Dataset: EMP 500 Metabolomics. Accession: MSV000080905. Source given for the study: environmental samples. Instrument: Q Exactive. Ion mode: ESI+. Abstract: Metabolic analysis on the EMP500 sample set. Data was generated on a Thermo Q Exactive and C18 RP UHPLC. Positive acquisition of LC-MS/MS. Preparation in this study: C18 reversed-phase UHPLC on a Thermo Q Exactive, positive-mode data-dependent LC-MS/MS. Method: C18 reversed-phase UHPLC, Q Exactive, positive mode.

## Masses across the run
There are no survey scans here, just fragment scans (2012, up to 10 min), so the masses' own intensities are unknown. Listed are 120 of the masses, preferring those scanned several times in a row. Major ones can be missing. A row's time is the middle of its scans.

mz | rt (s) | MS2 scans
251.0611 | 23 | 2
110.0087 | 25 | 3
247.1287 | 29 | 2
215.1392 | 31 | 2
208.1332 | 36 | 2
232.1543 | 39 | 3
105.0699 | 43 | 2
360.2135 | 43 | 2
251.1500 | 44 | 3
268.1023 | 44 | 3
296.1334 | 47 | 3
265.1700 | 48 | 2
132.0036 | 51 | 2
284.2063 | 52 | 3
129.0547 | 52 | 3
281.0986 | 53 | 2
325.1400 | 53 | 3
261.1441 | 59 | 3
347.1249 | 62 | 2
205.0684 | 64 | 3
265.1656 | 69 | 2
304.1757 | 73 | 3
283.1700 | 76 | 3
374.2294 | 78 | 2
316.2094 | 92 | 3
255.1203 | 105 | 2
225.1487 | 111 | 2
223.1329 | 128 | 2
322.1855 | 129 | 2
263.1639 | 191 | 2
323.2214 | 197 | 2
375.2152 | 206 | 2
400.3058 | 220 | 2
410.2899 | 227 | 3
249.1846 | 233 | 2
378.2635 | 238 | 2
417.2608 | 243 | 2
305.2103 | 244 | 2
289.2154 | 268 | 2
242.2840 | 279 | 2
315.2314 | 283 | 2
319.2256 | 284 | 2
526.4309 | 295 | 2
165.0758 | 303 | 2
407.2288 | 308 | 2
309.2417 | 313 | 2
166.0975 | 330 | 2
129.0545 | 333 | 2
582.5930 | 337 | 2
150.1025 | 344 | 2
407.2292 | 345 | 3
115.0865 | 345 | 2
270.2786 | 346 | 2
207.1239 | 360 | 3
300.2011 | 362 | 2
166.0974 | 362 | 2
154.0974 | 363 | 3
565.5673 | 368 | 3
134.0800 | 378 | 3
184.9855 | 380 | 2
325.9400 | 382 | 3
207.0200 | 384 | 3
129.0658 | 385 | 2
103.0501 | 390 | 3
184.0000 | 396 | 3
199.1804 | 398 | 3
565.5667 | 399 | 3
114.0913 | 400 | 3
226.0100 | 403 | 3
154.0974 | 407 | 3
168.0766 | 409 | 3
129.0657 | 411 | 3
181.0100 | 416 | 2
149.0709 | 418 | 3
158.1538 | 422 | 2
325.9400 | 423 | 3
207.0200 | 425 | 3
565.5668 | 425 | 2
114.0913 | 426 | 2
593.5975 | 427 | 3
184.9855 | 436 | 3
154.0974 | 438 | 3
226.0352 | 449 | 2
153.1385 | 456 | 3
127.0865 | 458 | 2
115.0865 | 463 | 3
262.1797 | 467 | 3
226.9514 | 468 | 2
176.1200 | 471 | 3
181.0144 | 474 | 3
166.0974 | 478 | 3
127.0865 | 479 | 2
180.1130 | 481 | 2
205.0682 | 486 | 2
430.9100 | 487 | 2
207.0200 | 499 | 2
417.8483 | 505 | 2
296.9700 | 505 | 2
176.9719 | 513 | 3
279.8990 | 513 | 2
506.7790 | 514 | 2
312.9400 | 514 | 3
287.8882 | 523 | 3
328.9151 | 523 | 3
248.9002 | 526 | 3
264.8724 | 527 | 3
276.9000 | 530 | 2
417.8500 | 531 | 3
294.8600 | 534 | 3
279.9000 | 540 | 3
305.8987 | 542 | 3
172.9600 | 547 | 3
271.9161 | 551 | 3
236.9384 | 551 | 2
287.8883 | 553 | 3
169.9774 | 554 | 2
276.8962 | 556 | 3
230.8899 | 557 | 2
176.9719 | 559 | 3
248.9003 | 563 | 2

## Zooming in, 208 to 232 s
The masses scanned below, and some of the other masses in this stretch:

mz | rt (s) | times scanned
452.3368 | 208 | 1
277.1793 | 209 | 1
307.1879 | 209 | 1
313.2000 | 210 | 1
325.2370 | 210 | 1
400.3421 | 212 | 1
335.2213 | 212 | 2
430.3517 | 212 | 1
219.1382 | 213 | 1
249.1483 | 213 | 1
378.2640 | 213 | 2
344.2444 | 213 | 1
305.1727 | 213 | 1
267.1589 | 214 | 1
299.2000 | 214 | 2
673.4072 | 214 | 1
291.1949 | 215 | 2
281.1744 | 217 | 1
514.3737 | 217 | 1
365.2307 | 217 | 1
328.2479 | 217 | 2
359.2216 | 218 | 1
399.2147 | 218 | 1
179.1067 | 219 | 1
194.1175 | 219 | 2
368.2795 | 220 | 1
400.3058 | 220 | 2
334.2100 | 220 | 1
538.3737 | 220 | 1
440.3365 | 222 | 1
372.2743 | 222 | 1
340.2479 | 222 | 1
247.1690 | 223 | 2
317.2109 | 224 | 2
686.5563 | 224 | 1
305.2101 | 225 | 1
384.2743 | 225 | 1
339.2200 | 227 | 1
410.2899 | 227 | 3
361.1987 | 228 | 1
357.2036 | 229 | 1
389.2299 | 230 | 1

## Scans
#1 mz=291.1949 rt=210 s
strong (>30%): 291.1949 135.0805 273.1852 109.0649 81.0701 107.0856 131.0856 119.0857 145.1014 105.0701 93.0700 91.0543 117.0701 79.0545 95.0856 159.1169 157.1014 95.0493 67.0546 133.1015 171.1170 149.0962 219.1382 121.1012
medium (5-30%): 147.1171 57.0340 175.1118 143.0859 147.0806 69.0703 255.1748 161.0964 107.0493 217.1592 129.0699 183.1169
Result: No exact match. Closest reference: 8-[3-oxo-2-[(E)-pent-2-enyl]cyclopenten-1-yl]octanoic acid, CCC=CCC1=C(CCCCCCCC(=O)O)CCC1=O ([M+H]+ 293.2111), shifted by -2.0157 (-H2). That gives C18H26O3 ([M+H]+). Likely change: two fewer hydrogens (one more ring or double bond). The formula is firmer than the structure.
Peaks: m/z 79.0545 C6H7+; m/z 81.0701 C6H9+; m/z 91.0543 C7H7+; m/z 93.0700 C7H9+; m/z 95.0493 C6H7O+; m/z 95.0856 C7H11+; m/z 105.0701 C8H9+; m/z 107.0493 C7H7O+; m/z 107.0856 C8H11+; m/z 109.0649 C7H9O+; m/z 117.0701 C9H9+; m/z 119.0857 C9H11+; m/z 121.1012 C9H13+; m/z 129.0699 C10H9+; m/z 131.0856 C10H11+; m/z 133.1015 C10H13+; m/z 135.0805 C9H11O+; m/z 143.0859 C11H11+; m/z 145.1014 C11H13+; m/z 147.0806 C10H11O+; m/z 147.1171 C11H15+; m/z 149.0962 C10H13O+; m/z 157.1014 C12H13+; m/z 159.1169 C12H15+; m/z 161.0964 C11H13O+; m/z 171.1170 C13H15+; m/z 175.1118 C12H15O+; m/z 219.1382 C14H19O2+ (C4H8O lost); m/z 255.1748 C18H23O+ (2 H2O lost); m/z 273.1852 C18H25O2+ (H2O lost); m/z 291.1949 C18H27O3+ (precursor)

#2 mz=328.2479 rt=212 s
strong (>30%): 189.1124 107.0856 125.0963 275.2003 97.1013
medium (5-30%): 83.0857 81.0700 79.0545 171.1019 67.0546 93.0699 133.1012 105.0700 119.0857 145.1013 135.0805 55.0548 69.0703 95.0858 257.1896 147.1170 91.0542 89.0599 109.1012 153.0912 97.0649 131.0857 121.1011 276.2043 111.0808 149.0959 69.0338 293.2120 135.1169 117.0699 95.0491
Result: C18H34NO4+; most likely C18H30O4 as [M+NH4]+. No structure assigned. Estimated probability 0.96.
Peaks: m/z 55.0548 C4H7+; m/z 67.0546 C5H7+; m/z 69.0338 C4H5O+; m/z 69.0703 C5H9+; m/z 79.0545 C6H7+; m/z 81.0700 C6H9+; m/z 83.0857 C6H11+; m/z 91.0542 C7H7+; m/z 93.0699 C7H9+; m/z 95.0491 C6H7O+; m/z 95.0858 C7H11+; m/z 97.0649 C6H9O+; m/z 97.1013 C7H13+; m/z 105.0700 C8H9+; m/z 107.0856 C8H11+; m/z 109.1012 C8H13+; m/z 111.0808 C7H11O+; m/z 117.0699 C9H9+; m/z 119.0857 C9H11+; m/z 121.1011 C9H13+; m/z 125.0963 C8H13O+; m/z 131.0857 C10H11+; m/z 133.1012 C10H13+; m/z 135.0805 C9H11O+; m/z 135.1169 C10H15+; m/z 145.1013 C11H13+; m/z 147.1170 C11H15+; m/z 149.0959 C10H13O+; m/z 153.0912 C9H13O2+; m/z 171.1019 C9H15O3+; m/z 189.1124 C9H17O4+; m/z 257.1896 C18H25O+; m/z 275.2003 C18H27O2+ (2 H2O + NH3 lost); m/z 293.2120 C18H29O3+ (H2O + NH3 lost)

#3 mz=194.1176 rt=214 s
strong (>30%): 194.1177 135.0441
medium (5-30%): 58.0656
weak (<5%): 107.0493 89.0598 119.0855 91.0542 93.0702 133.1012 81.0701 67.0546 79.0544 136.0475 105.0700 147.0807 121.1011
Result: Composition C11H16NO2+; not identified further. Estimated probability 1.00.
Peaks: m/z 58.0656 C3H8N+; m/z 67.0546 C5H7+; m/z 79.0544 C6H7+; m/z 81.0701 C6H9+; m/z 91.0542 C7H7+; m/z 93.0702 C7H9+; m/z 107.0493 C7H7O+ (C4H9NO lost); m/z 119.0855 C9H11+ (C2H5NO2 lost); m/z 133.1012 C10H13+ (CH3NO2 lost); m/z 135.0441 C8H7O2+ (C3H9N lost); m/z 194.1177 C11H16NO2+ (precursor)

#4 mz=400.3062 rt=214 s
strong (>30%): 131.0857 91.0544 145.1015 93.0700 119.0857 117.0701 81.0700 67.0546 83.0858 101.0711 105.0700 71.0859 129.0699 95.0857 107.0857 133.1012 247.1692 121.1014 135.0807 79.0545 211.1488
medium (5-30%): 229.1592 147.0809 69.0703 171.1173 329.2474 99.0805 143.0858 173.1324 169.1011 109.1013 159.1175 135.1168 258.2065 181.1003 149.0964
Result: Ion formula probably C22H42NO5+. Estimated probability 0.81.
Peaks: m/z 67.0546 C5H7+; m/z 69.0703 C5H9+; m/z 71.0859 C5H11+; m/z 79.0545 C6H7+; m/z 81.0700 C6H9+; m/z 83.0858 C6H11+; m/z 91.0544 C7H7+; m/z 93.0700 C7H9+; m/z 95.0857 C7H11+; m/z 99.0805 C6H11O+; m/z 105.0700 C8H9+; m/z 107.0857 C8H11+; m/z 109.1013 C8H13+; m/z 117.0701 C9H9+; m/z 119.0857 C9H11+; m/z 121.1014 C9H13+; m/z 129.0699 C10H9+; m/z 131.0857 C10H11+; m/z 133.1012 C10H13+; m/z 135.0807 C9H11O+; m/z 135.1168 C10H15+; m/z 143.0858 C11H11+; m/z 145.1015 C11H13+; m/z 147.0809 C10H11O+; m/z 149.0964 C10H13O+; m/z 159.1175 C12H15+; m/z 169.1011 C13H13+; m/z 171.1173 C13H15+; m/z 173.1324 C13H17+; m/z 181.1003 C14H13+; m/z 211.1488 C16H19+; m/z 258.2065 C14H28NO3+; m/z 329.2474 C22H33O2+

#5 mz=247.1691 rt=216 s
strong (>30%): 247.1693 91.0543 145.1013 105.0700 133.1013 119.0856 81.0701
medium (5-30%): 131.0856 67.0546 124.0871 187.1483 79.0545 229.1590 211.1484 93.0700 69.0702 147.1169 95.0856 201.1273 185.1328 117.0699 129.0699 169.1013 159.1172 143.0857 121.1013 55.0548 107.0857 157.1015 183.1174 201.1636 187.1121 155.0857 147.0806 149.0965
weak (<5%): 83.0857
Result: Composition C16H23O2+; not identified further. Estimated probability 1.00.
Peaks: m/z 55.0548 C4H7+; m/z 67.0546 C5H7+; m/z 69.0702 C5H9+; m/z 79.0545 C6H7+; m/z 81.0701 C6H9+; m/z 83.0857 C6H11+; m/z 91.0543 C7H7+; m/z 93.0700 C7H9+; m/z 95.0856 C7H11+; m/z 105.0700 C8H9+; m/z 107.0857 C8H11+; m/z 117.0699 C9H9+; m/z 119.0856 C9H11+; m/z 121.1013 C9H13+; m/z 129.0699 C10H9+; m/z 131.0856 C10H11+; m/z 133.1013 C10H13+; m/z 143.0857 C11H11+; m/z 145.1013 C11H13+; m/z 147.0806 C10H11O+; m/z 147.1169 C11H15+; m/z 149.0965 C10H13O+ (C6H10O lost); m/z 157.1015 C12H13+ (C4H10O2 lost); m/z 159.1172 C12H15+ (C4H8O2 lost); m/z 169.1013 C13H13+; m/z 183.1174 C14H15+; m/z 185.1328 C14H17+ (C2H6O2 lost); m/z 187.1121 C13H15O+ (C3H8O lost); m/z 187.1483 C14H19+ (C2H4O2 lost); m/z 201.1273 C14H17O+ (C2H6O lost); m/z 201.1636 C15H21+ (CH2O2 lost); m/z 211.1484 C16H19+ (2 H2O lost); m/z 229.1590 C16H21O+ (H2O lost); m/z 247.1693 C16H23O2+ (precursor)

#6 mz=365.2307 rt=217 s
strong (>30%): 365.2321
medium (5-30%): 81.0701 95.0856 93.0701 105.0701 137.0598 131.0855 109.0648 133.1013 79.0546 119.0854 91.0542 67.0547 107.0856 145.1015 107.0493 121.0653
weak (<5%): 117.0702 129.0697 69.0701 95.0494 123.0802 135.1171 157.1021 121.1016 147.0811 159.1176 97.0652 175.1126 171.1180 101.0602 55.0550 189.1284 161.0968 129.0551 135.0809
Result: Level 3: related to the [M+H]+ ion of 5-[5-(acetyloxymethyl)-1,2,4a-trimethyl-7-oxo-3,4,8,8a-tetrahydro-2H-naphthalen-1-yl]-3-methylpentanoic acid, CC(=O)OCC1=CC(=O)CC2C1(C)CCC(C)C2(C)CCC(C)CC(=O)O, with -CH2 (-14.0157 Da). Likely C21H32O5, observed as [M+H]+. Most simply one CH2 fewer (demethylated form or lower homolog), position undetermined. Treat the relationship as a lead only.
Peaks: m/z 55.0550 C4H7+; m/z 67.0547 C5H7+; m/z 69.0701 C5H9+; m/z 79.0546 C6H7+; m/z 81.0701 C6H9+; m/z 91.0542 C7H7+; m/z 93.0701 C7H9+; m/z 95.0494 C6H7O+; m/z 95.0856 C7H11+; m/z 97.0652 C6H9O+; m/z 105.0701 C8H9+; m/z 107.0493 C7H7O+; m/z 107.0856 C8H11+; m/z 109.0648 C7H9O+; m/z 117.0702 C9H9+; m/z 119.0854 C9H11+; m/z 121.0653 C8H9O+; m/z 121.1016 C9H13+; m/z 123.0802 C8H11O+; m/z 129.0697 C10H9+; m/z 131.0855 C10H11+; m/z 133.1013 C10H13+; m/z 135.0809 C9H11O+; m/z 135.1171 C10H15+; m/z 145.1015 C11H13+; m/z 147.0811 C10H11O+; m/z 157.1021 C12H13+; m/z 159.1176 C12H15+; m/z 161.0968 C11H13O+; m/z 175.1126 C12H15O+; m/z 365.2321 C21H33O5+ (precursor)

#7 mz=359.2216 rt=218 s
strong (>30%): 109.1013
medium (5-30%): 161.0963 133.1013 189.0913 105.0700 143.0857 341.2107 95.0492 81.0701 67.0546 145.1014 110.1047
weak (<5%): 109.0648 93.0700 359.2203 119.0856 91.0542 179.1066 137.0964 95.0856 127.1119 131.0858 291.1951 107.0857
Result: Composition C22H31O4+; not identified further. Estimated probability 1.00.
Peaks: m/z 67.0546 C5H7+; m/z 81.0701 C6H9+; m/z 91.0542 C7H7+; m/z 93.0700 C7H9+; m/z 95.0492 C6H7O+; m/z 105.0700 C8H9+; m/z 109.0648 C7H9O+; m/z 109.1013 C8H13+; m/z 119.0856 C9H11+; m/z 133.1013 C10H13+; m/z 143.0857 C11H11+; m/z 145.1014 C11H13+; m/z 161.0963 C11H13O+; m/z 189.0913 C12H13O2+; m/z 341.2107 C22H29O3+ (H2O lost); m/z 359.2203 C22H31O4+ (precursor)

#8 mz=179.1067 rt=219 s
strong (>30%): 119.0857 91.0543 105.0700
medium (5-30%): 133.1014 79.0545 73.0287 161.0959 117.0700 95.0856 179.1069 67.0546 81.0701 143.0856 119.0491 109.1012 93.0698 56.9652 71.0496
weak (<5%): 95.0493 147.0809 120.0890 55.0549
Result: Composition C11H15O2+; not identified further. Estimated probability 1.00.
Peaks: m/z 55.0549 C4H7+; m/z 67.0546 C5H7+; m/z 71.0496 C4H7O+; m/z 73.0287 C3H5O2+; m/z 79.0545 C6H7+; m/z 81.0701 C6H9+ (C5H6O2 lost); m/z 91.0543 C7H7+ (C4H8O2 lost); m/z 93.0698 C7H9+ (C4H6O2 lost); m/z 95.0493 C6H7O+ (C5H8O lost); m/z 95.0856 C7H11+ (C4H4O2 lost); m/z 105.0700 C8H9+ (C3H6O2 lost); m/z 109.1012 C8H13+ (C3H2O2 lost); m/z 117.0700 C9H9+ (C2H6O2 lost); m/z 119.0491 C8H7O+ (C3H8O lost); m/z 119.0857 C9H11+ (C2H4O2 lost); m/z 133.1014 C10H13+ (CH2O2 lost); m/z 143.0856 C11H11+ (2 H2O lost); m/z 147.0809 C10H11O+ (CH4O lost); m/z 161.0959 C11H13O+ (H2O lost); m/z 179.1069 C11H15O2+ (precursor)

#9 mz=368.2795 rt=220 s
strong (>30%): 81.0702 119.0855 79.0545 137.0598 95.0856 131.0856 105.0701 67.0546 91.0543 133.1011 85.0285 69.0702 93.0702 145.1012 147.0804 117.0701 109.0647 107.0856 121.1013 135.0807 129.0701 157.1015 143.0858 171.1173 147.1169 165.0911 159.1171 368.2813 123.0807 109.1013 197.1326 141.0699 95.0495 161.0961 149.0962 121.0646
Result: Composition C21H38NO4+; not identified further. Estimated probability 1.00.
Peaks: m/z 67.0546 C5H7+; m/z 69.0702 C5H9+; m/z 79.0545 C6H7+; m/z 81.0702 C6H9+; m/z 85.0285 C4H5O2+; m/z 91.0543 C7H7+; m/z 93.0702 C7H9+; m/z 95.0495 C6H7O+; m/z 95.0856 C7H11+; m/z 105.0701 C8H9+; m/z 107.0856 C8H11+; m/z 109.0647 C7H9O+; m/z 109.1013 C8H13+; m/z 117.0701 C9H9+; m/z 119.0855 C9H11+; m/z 121.0646 C8H9O+; m/z 121.1013 C9H13+; m/z 123.0807 C8H11O+; m/z 129.0701 C10H9+; m/z 131.0856 C10H11+; m/z 133.1011 C10H13+; m/z 135.0807 C9H11O+; m/z 137.0598 C8H9O2+; m/z 141.0699 C11H9+; m/z 143.0858 C11H11+; m/z 145.1012 C11H13+; m/z 147.0804 C10H11O+; m/z 147.1169 C11H15+; m/z 149.0962 C10H13O+; m/z 157.1015 C12H13+; m/z 159.1171 C12H15+; m/z 161.0961 C11H13O+; m/z 165.0911 C10H13O2+; m/z 171.1173 C13H15+; m/z 197.1326 C15H17+; m/z 368.2813 C21H38NO4+ (precursor)

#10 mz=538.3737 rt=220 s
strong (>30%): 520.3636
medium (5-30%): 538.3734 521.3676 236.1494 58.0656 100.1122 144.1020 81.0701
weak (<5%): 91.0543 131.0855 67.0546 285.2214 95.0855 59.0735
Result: Formula only (level 4): C30H51NO7, [M+H]+.
Peaks: m/z 58.0656 C3H8N+; m/z 81.0701 C6H9+; m/z 91.0543 C7H7+; m/z 100.1122 C6H14N+; m/z 144.1020 C7H14NO2+; m/z 236.1494 C10H22NO5+; m/z 520.3636 C30H50NO6+ (H2O lost); m/z 538.3734 C30H52NO7+ (precursor)

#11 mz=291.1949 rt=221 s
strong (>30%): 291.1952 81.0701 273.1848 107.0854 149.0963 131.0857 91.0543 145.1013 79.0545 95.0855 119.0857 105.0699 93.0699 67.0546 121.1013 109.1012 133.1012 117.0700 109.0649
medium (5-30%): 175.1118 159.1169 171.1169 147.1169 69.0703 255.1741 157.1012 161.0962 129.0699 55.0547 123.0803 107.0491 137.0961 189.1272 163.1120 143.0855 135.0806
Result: Composition C18H27O3+; not identified further. Estimated probability 1.00.
Peaks: m/z 55.0547 C4H7+; m/z 67.0546 C5H7+; m/z 69.0703 C5H9+; m/z 79.0545 C6H7+; m/z 81.0701 C6H9+; m/z 91.0543 C7H7+; m/z 93.0699 C7H9+; m/z 95.0855 C7H11+; m/z 105.0699 C8H9+; m/z 107.0491 C7H7O+; m/z 107.0854 C8H11+; m/z 109.0649 C7H9O+; m/z 109.1012 C8H13+; m/z 117.0700 C9H9+; m/z 119.0857 C9H11+; m/z 121.1013 C9H13+; m/z 123.0803 C8H11O+; m/z 129.0699 C10H9+; m/z 131.0857 C10H11+; m/z 133.1012 C10H13+; m/z 135.0806 C9H11O+; m/z 137.0961 C9H13O+; m/z 143.0855 C11H11+; m/z 145.1013 C11H13+; m/z 147.1169 C11H15+; m/z 149.0963 C10H13O+; m/z 157.1012 C12H13+; m/z 159.1169 C12H15+; m/z 161.0962 C11H13O+; m/z 163.1120 C11H15O+; m/z 171.1169 C13H15+; m/z 175.1118 C12H15O+; m/z 189.1272 C13H17O+; m/z 255.1741 C18H23O+ (2 H2O lost); m/z 273.1848 C18H25O2+ (H2O lost); m/z 291.1952 C18H27O3+ (precursor)

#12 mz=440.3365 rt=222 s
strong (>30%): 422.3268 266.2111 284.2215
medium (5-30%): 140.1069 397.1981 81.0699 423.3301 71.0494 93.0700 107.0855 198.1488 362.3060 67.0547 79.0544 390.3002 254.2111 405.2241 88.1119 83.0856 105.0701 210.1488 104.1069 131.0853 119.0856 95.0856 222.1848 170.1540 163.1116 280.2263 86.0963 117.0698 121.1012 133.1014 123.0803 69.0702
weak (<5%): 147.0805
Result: C25H46NO5+; most likely C25H45NO5 as [M+H]+. No structure assigned. Estimated probability 0.72.
Peaks: m/z 67.0547 C5H7+; m/z 69.0702 C5H9+; m/z 71.0494 C4H7O+; m/z 79.0544 C6H7+; m/z 81.0699 C6H9+; m/z 83.0856 C6H11+; m/z 86.0963 C5H12N+; m/z 88.1119 C5H14N+; m/z 93.0700 C7H9+; m/z 95.0856 C7H11+; m/z 104.1069 C5H14NO+; m/z 105.0701 C8H9+; m/z 107.0855 C8H11+; m/z 117.0698 C9H9+; m/z 119.0856 C9H11+; m/z 121.1012 C9H13+; m/z 123.0803 C8H11O+; m/z 131.0853 C10H11+; m/z 133.1014 C10H13+; m/z 140.1069 C8H14NO+; m/z 147.0805 C10H11O+; m/z 163.1116 C11H15O+; m/z 170.1540 C10H20NO+; m/z 198.1488 C11H20NO2+; m/z 210.1488 C12H20NO2+; m/z 222.1848 C14H24NO+; m/z 254.2111 C15H28NO2+; m/z 266.2111 C16H28NO2+; m/z 280.2263 C17H30NO2+; m/z 284.2215 C16H30NO3+; m/z 362.3060 C23H40NO2+ (C2H6O3 lost); m/z 390.3002 C24H40NO3+; m/z 422.3268 C25H44NO4+ (H2O lost)

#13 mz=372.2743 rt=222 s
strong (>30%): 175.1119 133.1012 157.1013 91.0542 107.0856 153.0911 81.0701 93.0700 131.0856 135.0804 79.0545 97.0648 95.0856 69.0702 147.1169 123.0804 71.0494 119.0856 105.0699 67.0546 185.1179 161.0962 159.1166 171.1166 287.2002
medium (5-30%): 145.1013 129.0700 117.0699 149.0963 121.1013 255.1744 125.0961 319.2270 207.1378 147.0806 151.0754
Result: C20H38NO5+; most likely C20H34O5 as [M+NH4]+. No structure assigned. Estimated probability 0.98.
Peaks: m/z 67.0546 C5H7+; m/z 69.0702 C5H9+; m/z 71.0494 C4H7O+; m/z 79.0545 C6H7+; m/z 81.0701 C6H9+; m/z 91.0542 C7H7+; m/z 93.0700 C7H9+; m/z 95.0856 C7H11+; m/z 97.0648 C6H9O+; m/z 105.0699 C8H9+; m/z 107.0856 C8H11+; m/z 117.0699 C9H9+; m/z 119.0856 C9H11+; m/z 121.1013 C9H13+; m/z 123.0804 C8H11O+; m/z 125.0961 C8H13O+; m/z 129.0700 C10H9+; m/z 131.0856 C10H11+; m/z 133.1012 C10H13+; m/z 135.0804 C9H11O+; m/z 145.1013 C11H13+; m/z 147.0806 C10H11O+; m/z 147.1169 C11H15+; m/z 149.0963 C10H13O+; m/z 151.0754 C9H11O2+; m/z 153.0911 C9H13O2+; m/z 157.1013 C12H13+; m/z 159.1166 C12H15+; m/z 161.0962 C11H13O+; m/z 171.1166 C13H15+; m/z 175.1119 C12H15O+; m/z 185.1179 C10H17O3+; m/z 255.1744 C18H23O+; m/z 287.2002 C19H27O2+; m/z 319.2270 C20H31O3+ (2 H2O + NH3 lost)

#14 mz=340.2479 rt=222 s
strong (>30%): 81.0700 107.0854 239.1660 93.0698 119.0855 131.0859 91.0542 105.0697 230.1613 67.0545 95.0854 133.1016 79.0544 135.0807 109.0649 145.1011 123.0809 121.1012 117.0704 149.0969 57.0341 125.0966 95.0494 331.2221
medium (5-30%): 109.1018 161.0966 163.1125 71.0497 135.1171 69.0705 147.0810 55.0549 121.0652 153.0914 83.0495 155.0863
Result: Composition C19H34NO4+; not identified further. Estimated probability 0.99.
Peaks: m/z 55.0549 C4H7+; m/z 57.0341 C3H5O+; m/z 67.0545 C5H7+; m/z 69.0705 C5H9+; m/z 71.0497 C4H7O+; m/z 79.0544 C6H7+; m/z 81.0700 C6H9+; m/z 83.0495 C5H7O+; m/z 91.0542 C7H7+; m/z 93.0698 C7H9+; m/z 95.0494 C6H7O+; m/z 95.0854 C7H11+; m/z 105.0697 C8H9+; m/z 107.0854 C8H11+; m/z 109.0649 C7H9O+; m/z 109.1018 C8H13+; m/z 117.0704 C9H9+; m/z 119.0855 C9H11+; m/z 121.0652 C8H9O+; m/z 121.1012 C9H13+; m/z 123.0809 C8H11O+; m/z 125.0966 C8H13O+; m/z 131.0859 C10H11+; m/z 133.1016 C10H13+; m/z 135.0807 C9H11O+; m/z 135.1171 C10H15+; m/z 145.1011 C11H13+; m/z 147.0810 C10H11O+; m/z 149.0969 C10H13O+; m/z 153.0914 C9H13O2+; m/z 155.0863 C12H11+; m/z 161.0966 C11H13O+; m/z 163.1125 C11H15O+; m/z 239.1660 C17H21N+•

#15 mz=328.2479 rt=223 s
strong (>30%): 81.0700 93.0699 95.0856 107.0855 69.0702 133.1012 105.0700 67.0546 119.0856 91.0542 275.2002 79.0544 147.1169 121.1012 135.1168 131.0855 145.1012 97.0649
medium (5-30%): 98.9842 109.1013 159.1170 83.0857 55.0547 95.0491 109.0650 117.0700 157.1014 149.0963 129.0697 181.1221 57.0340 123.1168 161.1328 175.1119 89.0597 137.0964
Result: C18H34NO4+; most likely C18H30O4 as [M+NH4]+. No structure assigned. Estimated probability 0.96.
Peaks: m/z 55.0547 C4H7+; m/z 57.0340 C3H5O+; m/z 67.0546 C5H7+; m/z 69.0702 C5H9+; m/z 79.0544 C6H7+; m/z 81.0700 C6H9+; m/z 83.0857 C6H11+; m/z 91.0542 C7H7+; m/z 93.0699 C7H9+; m/z 95.0491 C6H7O+; m/z 95.0856 C7H11+; m/z 97.0649 C6H9O+; m/z 105.0700 C8H9+; m/z 107.0855 C8H11+; m/z 109.0650 C7H9O+; m/z 109.1013 C8H13+; m/z 117.0700 C9H9+; m/z 119.0856 C9H11+; m/z 121.1012 C9H13+; m/z 123.1168 C9H15+; m/z 129.0697 C10H9+; m/z 131.0855 C10H11+; m/z 133.1012 C10H13+; m/z 135.1168 C10H15+; m/z 137.0964 C9H13O+; m/z 145.1012 C11H13+; m/z 147.1169 C11H15+; m/z 149.0963 C10H13O+; m/z 157.1014 C12H13+; m/z 159.1170 C12H15+; m/z 161.1328 C12H17+; m/z 175.1119 C12H15O+; m/z 181.1221 C11H17O2+; m/z 275.2002 C18H27O2+ (2 H2O + NH3 lost)

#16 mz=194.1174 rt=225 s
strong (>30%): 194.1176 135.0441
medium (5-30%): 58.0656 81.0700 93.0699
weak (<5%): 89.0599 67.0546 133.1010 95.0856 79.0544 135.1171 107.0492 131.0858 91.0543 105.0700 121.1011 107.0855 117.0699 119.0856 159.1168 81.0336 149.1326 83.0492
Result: Composition C11H16NO2+; not identified further. Estimated probability 1.00.
Peaks: m/z 58.0656 C3H8N+; m/z 67.0546 C5H7+; m/z 79.0544 C6H7+; m/z 81.0700 C6H9+; m/z 91.0543 C7H7+; m/z 93.0699 C7H9+; m/z 95.0856 C7H11+ (C4H5NO2 lost); m/z 105.0700 C8H9+ (C3H7NO2 lost); m/z 107.0492 C7H7O+ (C4H9NO lost); m/z 107.0855 C8H11+ (C3H5NO2 lost); m/z 121.1011 C9H13+ (C2H3NO2 lost); m/z 131.0858 C10H11+ (CH5NO2 lost); m/z 133.1010 C10H13+ (CH3NO2 lost); m/z 135.0441 C8H7O2+ (C3H9N lost); m/z 135.1171 C10H15+ (CHNO2 lost); m/z 194.1176 C11H16NO2+ (precursor)

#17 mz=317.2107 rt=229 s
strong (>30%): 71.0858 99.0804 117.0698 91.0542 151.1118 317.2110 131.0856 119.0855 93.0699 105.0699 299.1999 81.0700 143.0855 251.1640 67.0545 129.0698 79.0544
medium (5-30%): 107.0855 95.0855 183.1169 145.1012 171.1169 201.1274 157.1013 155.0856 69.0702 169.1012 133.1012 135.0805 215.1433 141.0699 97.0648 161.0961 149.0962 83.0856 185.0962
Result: Composition C20H29O3+; not identified further. Estimated probability 1.00.
Peaks: m/z 67.0545 C5H7+; m/z 69.0702 C5H9+; m/z 71.0858 C5H11+; m/z 79.0544 C6H7+; m/z 81.0700 C6H9+; m/z 83.0856 C6H11+; m/z 91.0542 C7H7+; m/z 93.0699 C7H9+; m/z 95.0855 C7H11+; m/z 97.0648 C6H9O+; m/z 99.0804 C6H11O+; m/z 105.0699 C8H9+; m/z 107.0855 C8H11+; m/z 117.0698 C9H9+; m/z 119.0855 C9H11+; m/z 129.0698 C10H9+; m/z 131.0856 C10H11+; m/z 133.1012 C10H13+; m/z 135.0805 C9H11O+; m/z 141.0699 C11H9+; m/z 143.0855 C11H11+; m/z 145.1012 C11H13+; m/z 149.0962 C10H13O+; m/z 151.1118 C10H15O+; m/z 155.0856 C12H11+; m/z 157.1013 C12H13+; m/z 161.0961 C11H13O+; m/z 169.1012 C13H13+; m/z 171.1169 C13H15+; m/z 183.1169 C14H15+; m/z 185.0962 C13H13O+; m/z 201.1274 C14H17O+; m/z 215.1433 C15H19O+; m/z 251.1640 C15H23O3+ (C5H6 lost); m/z 299.1999 C20H27O2+ (H2O lost); m/z 317.2110 C20H29O3+ (precursor)

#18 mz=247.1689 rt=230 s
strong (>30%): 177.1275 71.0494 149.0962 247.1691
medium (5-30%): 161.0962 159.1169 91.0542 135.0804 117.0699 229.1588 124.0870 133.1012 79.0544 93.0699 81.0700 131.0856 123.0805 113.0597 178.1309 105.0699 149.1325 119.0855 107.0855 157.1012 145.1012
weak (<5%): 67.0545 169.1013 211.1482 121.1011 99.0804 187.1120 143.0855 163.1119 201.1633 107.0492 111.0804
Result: Composition C16H23O2+; not identified further. Estimated probability 1.00.
Peaks: m/z 67.0545 C5H7+; m/z 71.0494 C4H7O+; m/z 79.0544 C6H7+; m/z 81.0700 C6H9+; m/z 91.0542 C7H7+; m/z 93.0699 C7H9+; m/z 105.0699 C8H9+; m/z 107.0855 C8H11+; m/z 113.0597 C6H9O2+; m/z 117.0699 C9H9+; m/z 119.0855 C9H11+; m/z 121.1011 C9H13+; m/z 123.0805 C8H11O+; m/z 131.0856 C10H11+; m/z 133.1012 C10H13+; m/z 135.0804 C9H11O+; m/z 145.1012 C11H13+; m/z 149.0962 C10H13O+ (C6H10O lost); m/z 149.1325 C11H17+ (C5H6O2 lost); m/z 157.1012 C12H13+ (C4H10O2 lost); m/z 159.1169 C12H15+ (C4H8O2 lost); m/z 161.0962 C11H13O+ (C5H10O lost); m/z 169.1013 C13H13+; m/z 177.1275 C12H17O+ (C4H6O lost); m/z 211.1482 C16H19+ (2 H2O lost); m/z 229.1588 C16H21O+ (H2O lost); m/z 247.1691 C16H23O2+ (precursor)

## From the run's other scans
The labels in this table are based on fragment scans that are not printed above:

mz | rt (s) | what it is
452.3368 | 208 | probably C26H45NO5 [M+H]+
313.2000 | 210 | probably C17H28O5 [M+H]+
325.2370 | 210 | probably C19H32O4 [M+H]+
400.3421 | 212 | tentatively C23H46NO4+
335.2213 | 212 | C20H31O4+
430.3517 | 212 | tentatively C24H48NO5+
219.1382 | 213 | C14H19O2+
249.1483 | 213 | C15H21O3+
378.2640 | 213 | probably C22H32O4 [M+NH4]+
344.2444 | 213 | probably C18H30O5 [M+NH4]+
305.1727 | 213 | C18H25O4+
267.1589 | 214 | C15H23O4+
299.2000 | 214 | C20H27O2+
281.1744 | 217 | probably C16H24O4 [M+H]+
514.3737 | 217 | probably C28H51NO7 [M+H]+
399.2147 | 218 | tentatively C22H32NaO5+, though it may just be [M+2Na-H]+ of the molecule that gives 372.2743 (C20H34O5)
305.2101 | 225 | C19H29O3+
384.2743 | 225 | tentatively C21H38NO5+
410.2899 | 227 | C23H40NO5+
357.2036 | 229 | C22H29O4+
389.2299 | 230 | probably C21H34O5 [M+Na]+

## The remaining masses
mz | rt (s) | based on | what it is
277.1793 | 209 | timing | probably [M+H-2H2O]+ of the molecule that gives 313.2000 (C17H28O5)
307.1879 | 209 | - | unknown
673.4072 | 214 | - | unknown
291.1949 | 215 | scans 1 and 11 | probably C18H26O3 [M+H]+
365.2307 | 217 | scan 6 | probably C21H32O5 [M+H]+
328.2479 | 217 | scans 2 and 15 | probably C18H30O4 [M+NH4]+
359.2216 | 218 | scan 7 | C22H31O4+
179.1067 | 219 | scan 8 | C11H15O2+
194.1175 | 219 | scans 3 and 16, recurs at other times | C11H16NO2+ (perhaps background, or a peak's tail)
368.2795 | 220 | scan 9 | C21H38NO4+
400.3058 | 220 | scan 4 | tentatively C22H42NO5+
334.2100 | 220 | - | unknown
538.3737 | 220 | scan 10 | probably C30H51NO7 [M+H]+
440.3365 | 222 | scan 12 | probably C25H45NO5 [M+H]+
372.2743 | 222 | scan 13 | probably C20H34O5 [M+NH4]+
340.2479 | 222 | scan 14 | C19H34NO4+
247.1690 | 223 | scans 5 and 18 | C16H23O2+
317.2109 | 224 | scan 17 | C20H29O3+
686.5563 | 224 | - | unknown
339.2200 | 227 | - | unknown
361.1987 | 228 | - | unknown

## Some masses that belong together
- At 210 s, 2 masses probably come from one molecule, C17H28O5: 313.2000 [M+H]+ and 277.1793 [M+H-2H2O]+.